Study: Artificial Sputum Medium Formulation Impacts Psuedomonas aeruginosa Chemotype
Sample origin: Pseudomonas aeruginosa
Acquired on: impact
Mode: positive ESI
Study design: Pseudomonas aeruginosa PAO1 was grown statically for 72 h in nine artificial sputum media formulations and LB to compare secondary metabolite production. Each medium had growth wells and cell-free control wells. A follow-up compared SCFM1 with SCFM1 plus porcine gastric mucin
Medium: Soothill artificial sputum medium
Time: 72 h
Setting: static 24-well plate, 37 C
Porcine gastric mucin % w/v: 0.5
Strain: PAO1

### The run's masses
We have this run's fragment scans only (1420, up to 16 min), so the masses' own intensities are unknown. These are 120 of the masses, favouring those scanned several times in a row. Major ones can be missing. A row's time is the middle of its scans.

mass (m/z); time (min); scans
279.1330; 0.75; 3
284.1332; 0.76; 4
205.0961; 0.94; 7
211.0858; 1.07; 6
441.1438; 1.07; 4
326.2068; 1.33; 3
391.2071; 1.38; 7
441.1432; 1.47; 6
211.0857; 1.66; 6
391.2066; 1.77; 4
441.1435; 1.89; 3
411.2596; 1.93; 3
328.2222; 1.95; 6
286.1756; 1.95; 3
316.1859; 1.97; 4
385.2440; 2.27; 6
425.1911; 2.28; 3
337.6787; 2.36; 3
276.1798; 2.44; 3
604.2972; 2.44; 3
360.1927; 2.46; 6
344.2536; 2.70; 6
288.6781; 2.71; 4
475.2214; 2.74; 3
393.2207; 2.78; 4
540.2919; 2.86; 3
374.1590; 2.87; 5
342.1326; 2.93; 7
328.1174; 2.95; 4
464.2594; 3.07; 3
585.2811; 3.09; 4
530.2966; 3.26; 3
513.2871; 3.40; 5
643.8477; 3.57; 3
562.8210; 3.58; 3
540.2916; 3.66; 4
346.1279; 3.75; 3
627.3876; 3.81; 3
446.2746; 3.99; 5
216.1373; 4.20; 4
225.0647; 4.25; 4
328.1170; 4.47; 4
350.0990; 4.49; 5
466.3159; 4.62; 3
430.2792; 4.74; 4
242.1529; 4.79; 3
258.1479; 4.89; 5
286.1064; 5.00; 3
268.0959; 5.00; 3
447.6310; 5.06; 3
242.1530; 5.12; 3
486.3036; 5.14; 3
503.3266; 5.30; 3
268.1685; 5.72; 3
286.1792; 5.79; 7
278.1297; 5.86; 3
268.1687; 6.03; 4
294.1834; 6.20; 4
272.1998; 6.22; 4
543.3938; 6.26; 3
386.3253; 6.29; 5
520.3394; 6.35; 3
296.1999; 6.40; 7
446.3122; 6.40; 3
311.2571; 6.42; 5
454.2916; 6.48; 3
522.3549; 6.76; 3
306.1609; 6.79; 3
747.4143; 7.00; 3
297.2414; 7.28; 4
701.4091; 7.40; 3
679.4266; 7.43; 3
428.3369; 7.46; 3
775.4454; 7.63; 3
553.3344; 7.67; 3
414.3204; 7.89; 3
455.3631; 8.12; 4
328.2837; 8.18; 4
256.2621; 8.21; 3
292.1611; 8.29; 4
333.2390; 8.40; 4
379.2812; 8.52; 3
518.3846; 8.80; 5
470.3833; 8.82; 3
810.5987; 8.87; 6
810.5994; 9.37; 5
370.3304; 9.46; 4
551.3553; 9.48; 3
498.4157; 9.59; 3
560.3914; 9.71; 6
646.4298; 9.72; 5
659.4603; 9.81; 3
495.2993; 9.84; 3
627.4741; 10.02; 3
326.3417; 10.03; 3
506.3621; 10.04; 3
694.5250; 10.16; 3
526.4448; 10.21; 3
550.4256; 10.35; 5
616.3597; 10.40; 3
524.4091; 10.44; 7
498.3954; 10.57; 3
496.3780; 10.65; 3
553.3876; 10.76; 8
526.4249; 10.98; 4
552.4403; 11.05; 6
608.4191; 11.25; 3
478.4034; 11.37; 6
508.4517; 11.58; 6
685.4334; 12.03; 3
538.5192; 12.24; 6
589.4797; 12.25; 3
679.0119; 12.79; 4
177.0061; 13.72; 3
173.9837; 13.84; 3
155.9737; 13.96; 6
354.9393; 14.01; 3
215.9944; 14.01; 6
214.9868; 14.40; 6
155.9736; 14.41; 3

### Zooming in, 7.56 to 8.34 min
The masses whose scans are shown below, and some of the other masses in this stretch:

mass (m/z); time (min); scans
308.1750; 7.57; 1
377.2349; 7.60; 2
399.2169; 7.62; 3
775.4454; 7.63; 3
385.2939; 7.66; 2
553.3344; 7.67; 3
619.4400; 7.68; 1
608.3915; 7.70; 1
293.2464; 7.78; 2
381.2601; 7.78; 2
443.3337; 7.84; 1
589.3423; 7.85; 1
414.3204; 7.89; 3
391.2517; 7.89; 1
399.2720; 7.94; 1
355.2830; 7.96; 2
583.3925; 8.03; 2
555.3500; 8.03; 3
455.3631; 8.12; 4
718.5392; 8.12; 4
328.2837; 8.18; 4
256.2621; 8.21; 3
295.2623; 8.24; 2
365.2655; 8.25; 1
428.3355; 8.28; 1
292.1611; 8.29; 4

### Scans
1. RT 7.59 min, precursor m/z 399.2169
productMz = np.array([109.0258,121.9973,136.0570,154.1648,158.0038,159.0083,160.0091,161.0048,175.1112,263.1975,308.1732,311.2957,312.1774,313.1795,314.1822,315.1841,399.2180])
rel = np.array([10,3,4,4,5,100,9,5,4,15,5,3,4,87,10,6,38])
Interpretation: Fragments: 313.1795 C15H30NaO3S+, 263.1975 C15H28NaO2+, 175.1112 C12H15O+, 109.0258 C4H6NaO2+. Ion formula probably C19H36NaO5S+.

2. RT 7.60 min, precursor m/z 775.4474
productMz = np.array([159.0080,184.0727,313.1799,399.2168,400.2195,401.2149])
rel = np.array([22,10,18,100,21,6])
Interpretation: Ion formula probably C38H72NaO10S2+. This ion alone may not settle the call.

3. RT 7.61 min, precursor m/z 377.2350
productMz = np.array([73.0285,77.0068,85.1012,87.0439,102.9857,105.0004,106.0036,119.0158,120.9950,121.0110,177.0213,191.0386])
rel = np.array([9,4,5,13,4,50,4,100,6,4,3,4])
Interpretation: Assigned ions: 119.0158 C4H7O2S+, 105.0004 C3H5O2S+, 87.0439 C4H7O2+, 73.0285 C3H5O2+. Ion C19H37O5S+, likely [M+H]+ of C19H36O5S; structure open. Likely class: Carboxylic acids and derivatives.

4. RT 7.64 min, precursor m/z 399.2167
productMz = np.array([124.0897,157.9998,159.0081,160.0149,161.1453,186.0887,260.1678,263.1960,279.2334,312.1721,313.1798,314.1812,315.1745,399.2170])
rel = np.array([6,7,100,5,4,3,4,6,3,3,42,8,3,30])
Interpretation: Appears at about the same time as scan 3, and together they fit one molecule, C19H36O5S, as [M+H]+ there and [M+Na]+ here. So this ion is probably C19H36NaO5S+.

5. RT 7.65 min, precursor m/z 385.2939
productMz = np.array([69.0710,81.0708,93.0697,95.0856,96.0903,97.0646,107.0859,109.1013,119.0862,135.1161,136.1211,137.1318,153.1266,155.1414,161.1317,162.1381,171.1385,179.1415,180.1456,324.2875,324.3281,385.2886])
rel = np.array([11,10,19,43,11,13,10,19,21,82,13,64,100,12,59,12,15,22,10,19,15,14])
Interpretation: Fragment formulas: 153.1266 C10H17O+, 135.1161 C10H15+. Ion formula probably C22H41O5+.

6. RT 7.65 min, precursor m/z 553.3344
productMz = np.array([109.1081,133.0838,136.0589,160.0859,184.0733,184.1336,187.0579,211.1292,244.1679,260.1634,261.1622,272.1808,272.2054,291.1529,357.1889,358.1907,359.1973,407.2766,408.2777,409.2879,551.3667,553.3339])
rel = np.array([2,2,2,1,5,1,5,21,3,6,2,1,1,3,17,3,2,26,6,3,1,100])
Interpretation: Ion C28H50NaO9+, likely [M+Na]+ of C28H50O9; structure open. Likely class: Fatty Acyls.
Chance of each structure for C28H50O9 [M+Na]+: CCCCCCC=CCC(CC(=O)OC(CCCCCCC)CC(=O)O)OC1OC(C)C(O)C(O)C1O, p=0.12; CCCCCCCC=CC(CC(=O)O)OC(=O)CC(CCCCCCC)OC1OC(C)C(O)C(O)C1O (in silico), p=0.11; not listed, p=0.77

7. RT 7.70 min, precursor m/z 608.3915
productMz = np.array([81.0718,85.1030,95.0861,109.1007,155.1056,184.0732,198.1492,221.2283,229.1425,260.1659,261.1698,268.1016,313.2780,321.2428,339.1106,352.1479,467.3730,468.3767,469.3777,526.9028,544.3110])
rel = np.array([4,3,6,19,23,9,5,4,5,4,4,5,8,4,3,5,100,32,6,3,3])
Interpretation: Assigned product ions: 467.3730 C28H51O5+, 184.0732 C5H15NO4P+, 155.1056 C9H15O2+, 109.1007 C8H13+. Ion formula C30H59NO9P+; adduct and structure open. Likely class: Glycerophospholipids.

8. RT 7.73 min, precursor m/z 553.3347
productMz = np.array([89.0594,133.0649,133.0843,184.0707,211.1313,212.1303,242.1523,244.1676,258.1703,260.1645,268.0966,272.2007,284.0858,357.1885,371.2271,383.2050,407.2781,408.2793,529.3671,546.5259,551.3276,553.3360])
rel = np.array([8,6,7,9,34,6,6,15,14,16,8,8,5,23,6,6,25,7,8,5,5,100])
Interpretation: Ion C28H50NaO9+, likely [M+Na]+ of C28H50O9; structure open. Likely class: Fatty Acyls. This scan alone may not settle the call.
Chance of each structure for C28H50O9 [M+Na]+: CCCCCCC=CCC(CC(=O)OC(CCCCCCC)CC(=O)O)OC1OC(C)C(O)C(O)C1O, p=0.09; CCCCCCCC=CC(CC(=O)O)OC(=O)CC(CCCCCCC)OC1OC(C)C(O)C(O)C1O (in silico), p=0.09; not listed, p=0.82

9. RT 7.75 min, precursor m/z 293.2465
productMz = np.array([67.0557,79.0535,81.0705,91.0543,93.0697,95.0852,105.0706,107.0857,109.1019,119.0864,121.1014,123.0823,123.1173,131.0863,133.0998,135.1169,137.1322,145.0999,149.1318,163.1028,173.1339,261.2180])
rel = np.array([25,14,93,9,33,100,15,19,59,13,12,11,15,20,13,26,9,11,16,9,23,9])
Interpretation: Fragments: 109.1019 C8H13+, 95.0852 C7H11+, 93.0697 C7H9+, 81.0705 C6H9+. A weak lead: FA 18:3 methyl ester, C19H32O2, [M+H]+.

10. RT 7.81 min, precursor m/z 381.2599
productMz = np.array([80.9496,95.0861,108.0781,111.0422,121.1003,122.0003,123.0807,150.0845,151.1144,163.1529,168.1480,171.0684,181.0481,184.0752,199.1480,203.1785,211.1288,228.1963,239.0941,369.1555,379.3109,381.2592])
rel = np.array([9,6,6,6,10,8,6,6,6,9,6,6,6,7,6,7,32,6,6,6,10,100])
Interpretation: Ion formula probably C20H38NaO5+. This scan alone may not settle the call.

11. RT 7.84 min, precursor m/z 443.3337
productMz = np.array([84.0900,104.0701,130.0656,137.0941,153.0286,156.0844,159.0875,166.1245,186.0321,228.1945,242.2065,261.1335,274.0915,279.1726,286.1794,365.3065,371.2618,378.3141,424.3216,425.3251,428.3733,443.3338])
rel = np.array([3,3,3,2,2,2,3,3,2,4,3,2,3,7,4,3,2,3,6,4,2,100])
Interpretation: Neutral losses: H2O to 425.3251. By mass alone: 153.0286 C6H5N2O3+, 130.0656 C9H8N+, 104.0701 C4H10NO2+. Commonly read as 130.0656 (indole methylene), though other structures fit.

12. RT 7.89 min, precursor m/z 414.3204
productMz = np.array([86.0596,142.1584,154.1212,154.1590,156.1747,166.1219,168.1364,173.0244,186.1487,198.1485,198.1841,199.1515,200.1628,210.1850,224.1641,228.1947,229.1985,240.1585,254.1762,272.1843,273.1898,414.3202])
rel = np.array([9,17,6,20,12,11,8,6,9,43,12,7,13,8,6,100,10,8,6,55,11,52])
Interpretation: Formula candidates: C23H44NO5+ 0.79. If right, neutral C23H43NO5, [M+H]+. Assuming C23H44NO5+: assigned product ions: 272.1843 C14H26NO4+, 228.1947 C13H26NO2+, 200.1628 C11H22NO2+, 198.1485 C11H20NO2+, 154.1590 C10H20N+, 142.1584 C9H20N+.

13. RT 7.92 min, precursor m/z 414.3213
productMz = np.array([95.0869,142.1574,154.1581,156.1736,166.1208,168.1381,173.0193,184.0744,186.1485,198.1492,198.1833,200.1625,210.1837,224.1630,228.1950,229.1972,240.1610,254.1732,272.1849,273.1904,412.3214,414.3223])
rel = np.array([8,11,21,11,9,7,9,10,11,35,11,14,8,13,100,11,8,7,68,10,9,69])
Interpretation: Formula candidates: C23H44NO5+ 0.63. If right, neutral C23H43NO5, [M+H]+. Assuming C23H44NO5+: assigned ions: 272.1849 C14H26NO4+, 228.1950 C13H26NO2+, 198.1492 C11H20NO2+.

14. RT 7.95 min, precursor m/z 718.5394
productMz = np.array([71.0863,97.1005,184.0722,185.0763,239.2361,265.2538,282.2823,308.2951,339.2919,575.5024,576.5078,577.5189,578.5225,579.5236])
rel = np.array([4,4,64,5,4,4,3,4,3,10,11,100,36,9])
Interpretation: Peaks explained: 577.5189 C37H69O4+, 184.0722 C5H15NO4P+. Ion formula C39H77NO8P+; adduct and structure open. Likely class: Glycerophospholipids.

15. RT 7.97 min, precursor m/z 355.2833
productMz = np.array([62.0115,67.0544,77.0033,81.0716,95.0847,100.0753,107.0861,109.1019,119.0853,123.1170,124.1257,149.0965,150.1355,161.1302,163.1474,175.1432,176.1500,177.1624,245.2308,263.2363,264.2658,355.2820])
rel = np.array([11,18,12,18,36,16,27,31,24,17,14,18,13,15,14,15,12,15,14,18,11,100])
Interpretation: Peaks explained: 109.1019 C8H13+, 95.0847 C7H11+. Ion formula C21H39O4+; adduct and structure open.

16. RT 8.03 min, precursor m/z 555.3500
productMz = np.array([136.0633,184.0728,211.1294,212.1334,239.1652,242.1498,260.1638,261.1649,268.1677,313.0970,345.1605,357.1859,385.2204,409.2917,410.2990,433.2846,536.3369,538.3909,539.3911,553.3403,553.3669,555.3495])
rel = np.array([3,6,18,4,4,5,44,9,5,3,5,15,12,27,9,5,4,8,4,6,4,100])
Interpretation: Peaks explained: 357.1859 C16H30NaO7+, 239.1652 C14H23O3+, 211.1294 C10H20NaO3+. Ion formula C28H52NaO9+; adduct and structure open.

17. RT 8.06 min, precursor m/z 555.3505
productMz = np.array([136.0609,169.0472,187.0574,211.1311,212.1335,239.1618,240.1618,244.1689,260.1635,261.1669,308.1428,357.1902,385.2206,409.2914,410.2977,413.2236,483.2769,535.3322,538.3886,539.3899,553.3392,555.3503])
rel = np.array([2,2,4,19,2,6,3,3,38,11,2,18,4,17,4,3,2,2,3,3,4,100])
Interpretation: Peaks explained: 357.1902 C18H29O7+, 187.0574 C6H12NaO5+, 169.0472 C6H10NaO4+. Ion formula C28H52NaO9+; adduct and structure open.

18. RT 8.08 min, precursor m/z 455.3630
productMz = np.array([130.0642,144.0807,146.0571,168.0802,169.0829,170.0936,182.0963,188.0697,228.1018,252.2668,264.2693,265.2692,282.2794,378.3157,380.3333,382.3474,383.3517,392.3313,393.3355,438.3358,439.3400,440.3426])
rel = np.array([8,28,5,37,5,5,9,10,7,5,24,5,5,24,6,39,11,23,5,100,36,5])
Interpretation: Assigned ions: 438.3358 C29H44NO2+, 382.3474 C27H44N+, 168.0802 C12H10N+. Ion C29H47N2O2+, likely [M+H]+ of C29H46N2O2; structure open.
Chance of each structure for C29H46N2O2 [M+H]+: CCCCCCCCCCCCCCCCCC1NC(C(=O)O)Cc2c1[nH]c1ccccc21 (in silico), p=0.20; not listed, p=0.80

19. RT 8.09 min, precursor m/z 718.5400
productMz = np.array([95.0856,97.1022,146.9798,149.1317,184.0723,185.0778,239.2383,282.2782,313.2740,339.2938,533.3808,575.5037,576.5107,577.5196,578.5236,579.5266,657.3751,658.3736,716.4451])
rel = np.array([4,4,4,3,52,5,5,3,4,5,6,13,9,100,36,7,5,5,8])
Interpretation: Assigned ions: 577.5196 C37H69O4+, 184.0723 C5H15NO4P+. Ion formula C39H77NO8P+; adduct and structure open. Likely class: Glycerophospholipids.

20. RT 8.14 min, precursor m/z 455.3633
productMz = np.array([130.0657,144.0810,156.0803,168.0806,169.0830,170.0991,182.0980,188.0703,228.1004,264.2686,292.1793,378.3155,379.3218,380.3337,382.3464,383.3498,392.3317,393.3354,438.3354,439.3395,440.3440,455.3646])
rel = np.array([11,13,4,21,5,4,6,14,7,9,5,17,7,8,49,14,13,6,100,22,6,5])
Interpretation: Fragment formulas: 438.3354 C29H44NO2+, 392.3317 C28H42N+, 382.3464 C27H44N+, 378.3155 C27H40N+, 188.0703 C11H10NO2+, 168.0806 C12H10N+. Ion C29H47N2O2+, likely [M+H]+ of C29H46N2O2; structure open.
Chance of each structure for C29H46N2O2 [M+H]+: CCCCCCCCCCCCCCCCCC1NC(C(=O)O)Cc2c1[nH]c1ccccc21 (in silico), p=0.20; not listed, p=0.80

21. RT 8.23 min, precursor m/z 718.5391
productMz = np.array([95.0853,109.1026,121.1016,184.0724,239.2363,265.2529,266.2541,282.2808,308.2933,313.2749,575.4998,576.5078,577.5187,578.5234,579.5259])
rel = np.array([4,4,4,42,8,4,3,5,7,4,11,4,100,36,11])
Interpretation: Assigned ions: 577.5187 C37H69O4+, 575.4998 C37H67O4+, 184.0724 C5H15NO4P+. Ion formula C39H77NO8P+; adduct and structure open. Likely class: Glycerophospholipids.

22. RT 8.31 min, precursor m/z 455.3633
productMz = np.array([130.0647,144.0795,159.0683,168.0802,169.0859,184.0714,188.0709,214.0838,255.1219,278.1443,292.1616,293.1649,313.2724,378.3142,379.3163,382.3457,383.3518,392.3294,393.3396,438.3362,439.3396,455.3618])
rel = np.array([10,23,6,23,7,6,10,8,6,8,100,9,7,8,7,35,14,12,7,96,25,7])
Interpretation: Assigned product ions: 438.3362 C29H44NO2+, 382.3457 C27H44N+. Ion C29H47N2O2+, likely [M+H]+ of C29H46N2O2; structure open.
Chance of each structure for C29H46N2O2 [M+H]+: CCCCCCCCCCCCCCCCCC1NC(C(=O)O)Cc2c1[nH]c1ccccc21 (in silico), p=0.20; not listed, p=0.80

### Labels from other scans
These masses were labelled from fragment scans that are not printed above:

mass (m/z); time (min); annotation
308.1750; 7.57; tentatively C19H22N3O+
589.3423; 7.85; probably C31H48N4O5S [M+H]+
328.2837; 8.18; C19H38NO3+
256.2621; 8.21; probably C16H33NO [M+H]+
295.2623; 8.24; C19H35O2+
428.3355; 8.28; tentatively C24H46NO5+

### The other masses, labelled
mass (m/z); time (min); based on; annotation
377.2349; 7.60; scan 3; probably C19H36O5S [M+H]+
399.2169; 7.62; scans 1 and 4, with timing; probably [M+Na]+ of the molecule that gives 377.2349 (C19H36O5S)
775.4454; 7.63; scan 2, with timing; probably [2M+Na]+ of the molecule that gives 377.2349 (C19H36O5S)
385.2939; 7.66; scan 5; tentatively C22H41O5+
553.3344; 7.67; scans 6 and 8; probably C28H50O9 [M+Na]+
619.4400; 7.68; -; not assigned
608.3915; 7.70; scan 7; C30H59NO9P+
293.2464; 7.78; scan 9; tentatively FA 18:3 methyl ester, C19H32O2 [M+H]+
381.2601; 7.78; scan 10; tentatively C20H38NaO5+
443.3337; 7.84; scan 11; not assigned
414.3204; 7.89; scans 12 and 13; not assigned
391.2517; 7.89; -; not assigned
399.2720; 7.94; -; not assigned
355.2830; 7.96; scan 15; probably C21H39O4+
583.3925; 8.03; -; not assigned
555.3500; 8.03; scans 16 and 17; C28H52NaO9+
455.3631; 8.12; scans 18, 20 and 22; probably C29H46N2O2 [M+H]+
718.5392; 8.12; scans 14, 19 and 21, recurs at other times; C39H77NO8P+ (perhaps background, or a peak's tail)
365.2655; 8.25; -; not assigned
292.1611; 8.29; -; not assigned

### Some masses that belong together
- At 7.60 min, 3 masses probably come from one molecule, C19H36O5S: 377.2349 [M+H]+, 399.2169 [M+Na]+ and 775.4454 [2M+Na]+.